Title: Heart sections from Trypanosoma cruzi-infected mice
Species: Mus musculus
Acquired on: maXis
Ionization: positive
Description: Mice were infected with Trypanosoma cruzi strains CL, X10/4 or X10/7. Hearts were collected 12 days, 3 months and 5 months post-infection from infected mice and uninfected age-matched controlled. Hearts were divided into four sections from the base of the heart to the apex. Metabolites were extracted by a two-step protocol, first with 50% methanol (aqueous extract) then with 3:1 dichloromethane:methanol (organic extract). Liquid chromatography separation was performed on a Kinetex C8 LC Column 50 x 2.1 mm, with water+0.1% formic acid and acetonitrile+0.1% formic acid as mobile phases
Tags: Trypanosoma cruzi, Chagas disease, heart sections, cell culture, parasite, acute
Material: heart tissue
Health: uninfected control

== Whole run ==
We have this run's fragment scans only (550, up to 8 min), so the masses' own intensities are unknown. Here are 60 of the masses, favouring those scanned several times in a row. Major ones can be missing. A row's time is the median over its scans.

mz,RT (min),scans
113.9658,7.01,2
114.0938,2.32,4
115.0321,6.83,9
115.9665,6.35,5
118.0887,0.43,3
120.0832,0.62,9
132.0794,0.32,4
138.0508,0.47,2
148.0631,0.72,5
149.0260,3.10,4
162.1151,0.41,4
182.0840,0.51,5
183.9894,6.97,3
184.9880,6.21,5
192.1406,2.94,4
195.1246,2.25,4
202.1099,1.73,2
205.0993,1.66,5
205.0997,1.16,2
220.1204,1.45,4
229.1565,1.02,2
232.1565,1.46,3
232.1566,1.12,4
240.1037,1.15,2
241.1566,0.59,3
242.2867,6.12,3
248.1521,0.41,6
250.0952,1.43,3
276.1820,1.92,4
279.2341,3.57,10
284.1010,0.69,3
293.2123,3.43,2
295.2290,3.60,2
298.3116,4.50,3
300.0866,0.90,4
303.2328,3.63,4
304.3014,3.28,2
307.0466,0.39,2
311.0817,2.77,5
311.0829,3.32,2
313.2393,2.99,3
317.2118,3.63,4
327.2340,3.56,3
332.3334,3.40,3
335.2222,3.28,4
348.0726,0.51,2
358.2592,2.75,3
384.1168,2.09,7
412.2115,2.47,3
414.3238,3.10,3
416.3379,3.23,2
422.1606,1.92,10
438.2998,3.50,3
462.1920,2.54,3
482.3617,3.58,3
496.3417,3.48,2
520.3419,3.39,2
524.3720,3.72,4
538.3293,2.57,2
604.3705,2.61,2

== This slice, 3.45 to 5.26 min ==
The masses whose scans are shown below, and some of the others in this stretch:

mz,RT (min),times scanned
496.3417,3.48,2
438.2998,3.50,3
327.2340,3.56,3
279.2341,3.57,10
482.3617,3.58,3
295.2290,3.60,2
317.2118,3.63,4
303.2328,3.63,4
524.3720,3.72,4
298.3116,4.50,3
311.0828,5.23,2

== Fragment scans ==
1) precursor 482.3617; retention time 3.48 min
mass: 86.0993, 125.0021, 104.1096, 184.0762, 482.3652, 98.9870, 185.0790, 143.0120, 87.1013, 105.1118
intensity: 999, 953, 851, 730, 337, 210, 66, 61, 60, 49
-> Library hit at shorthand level: LPC O-16:0 | C24H52NO6P | [M+H]+.

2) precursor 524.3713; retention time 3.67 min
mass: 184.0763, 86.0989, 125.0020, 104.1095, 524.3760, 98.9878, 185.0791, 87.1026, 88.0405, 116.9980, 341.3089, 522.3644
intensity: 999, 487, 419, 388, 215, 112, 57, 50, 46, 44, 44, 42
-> C26H54NO7P, seen as [M+H]+: LPC 18:0. The isomer LPC 18:0 or its isomer PC O-18:0 fits about as well. Compound class: lysophosphatidylcholine.
Annotated peaks: 524.3760 = C26H55NO7P+ precursor; 184.0763 = C12H10NO+; 88.0405 = C3H6NO2+

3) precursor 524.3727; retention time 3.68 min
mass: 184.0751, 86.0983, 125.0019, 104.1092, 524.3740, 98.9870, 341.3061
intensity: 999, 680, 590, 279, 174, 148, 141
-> Composition C26H55NO7P+; not identified further. (p = 1.00). Class: Glycerophospholipids.
Annotated peaks: 524.3740 = C26H55NO7P+ precursor; 341.3061 = C21H41O3+ (loss of C5H14NO4P)

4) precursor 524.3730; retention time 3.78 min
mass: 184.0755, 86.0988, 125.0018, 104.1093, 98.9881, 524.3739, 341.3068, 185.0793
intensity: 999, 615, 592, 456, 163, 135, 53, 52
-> C26H54NO7P, seen as [M+H]+: LPC 18:0. Ambiguous: LPC 18:0 or its isomer PC O-18:0 fits too. (lysophosphatidylcholine).
Annotated peaks: 524.3739 = C26H55NO7P+ precursor; 341.3068 = C21H41O3+ (loss of C5H14NO4P); 184.0755 = C12H10NO+

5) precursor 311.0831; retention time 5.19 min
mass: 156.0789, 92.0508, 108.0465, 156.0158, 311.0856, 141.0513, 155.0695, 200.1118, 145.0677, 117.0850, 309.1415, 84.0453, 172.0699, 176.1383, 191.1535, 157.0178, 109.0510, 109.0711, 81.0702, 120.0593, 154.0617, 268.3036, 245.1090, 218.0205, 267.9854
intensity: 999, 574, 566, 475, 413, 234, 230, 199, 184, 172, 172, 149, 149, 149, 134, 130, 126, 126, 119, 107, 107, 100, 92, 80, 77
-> [M+H]+ of C12H14N4O4S: Sulfadimethoxine, COc1cc(NS(=O)(=O)c2ccc(N)cc2)nc(OC)n1, or an isomer much like it. (p = 0.99). Class: Benzene and substituted derivatives.
Annotated peaks: 155.0695 = C8H11O3+ (loss of C4H4N4OS); 154.0617 = C6H8N3O2+ (loss of C6H7NO2S); 120.0593 = C3H10N3S+ (loss of C9H5NO4); 92.0508 = C6H6N+; 84.0453 = C4H6NO+; 81.0702 = C6H9+
Possible structures for C12H14N4O4S [M+H]+ (probability): Sulfadimethoxine, COc1cc(NS(=O)(=O)c2ccc(N)cc2)nc(OC)n1 (0.33); Sulfadoxine, COc1ncnc(NS(=O)(=O)c2ccc(N)cc2)c1OC (0.06); sulphamoprine, COc1cc(OC)nc(NS(=O)(=O)c2ccc(N)cc2)n1 (0.05); none of these (0.56)

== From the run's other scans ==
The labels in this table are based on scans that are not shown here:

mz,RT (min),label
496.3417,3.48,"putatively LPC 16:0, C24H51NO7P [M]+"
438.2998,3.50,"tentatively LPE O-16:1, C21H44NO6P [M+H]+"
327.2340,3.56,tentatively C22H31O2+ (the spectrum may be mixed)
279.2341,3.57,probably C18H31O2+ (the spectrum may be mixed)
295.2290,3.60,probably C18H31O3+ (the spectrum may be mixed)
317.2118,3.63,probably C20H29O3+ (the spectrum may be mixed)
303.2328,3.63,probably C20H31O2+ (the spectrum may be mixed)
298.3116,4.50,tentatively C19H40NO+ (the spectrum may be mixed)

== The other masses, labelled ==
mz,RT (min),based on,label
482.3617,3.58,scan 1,"putatively LPC O-16:0, C24H52NO6P [M+H]+"
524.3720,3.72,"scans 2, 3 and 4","putatively LPC 18:0 or an isomer, C26H54NO7P [M+H]+"
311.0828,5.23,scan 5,"Sulfadimethoxine or an isomer, C12H14N4O4S [M+H]+, often an added standard"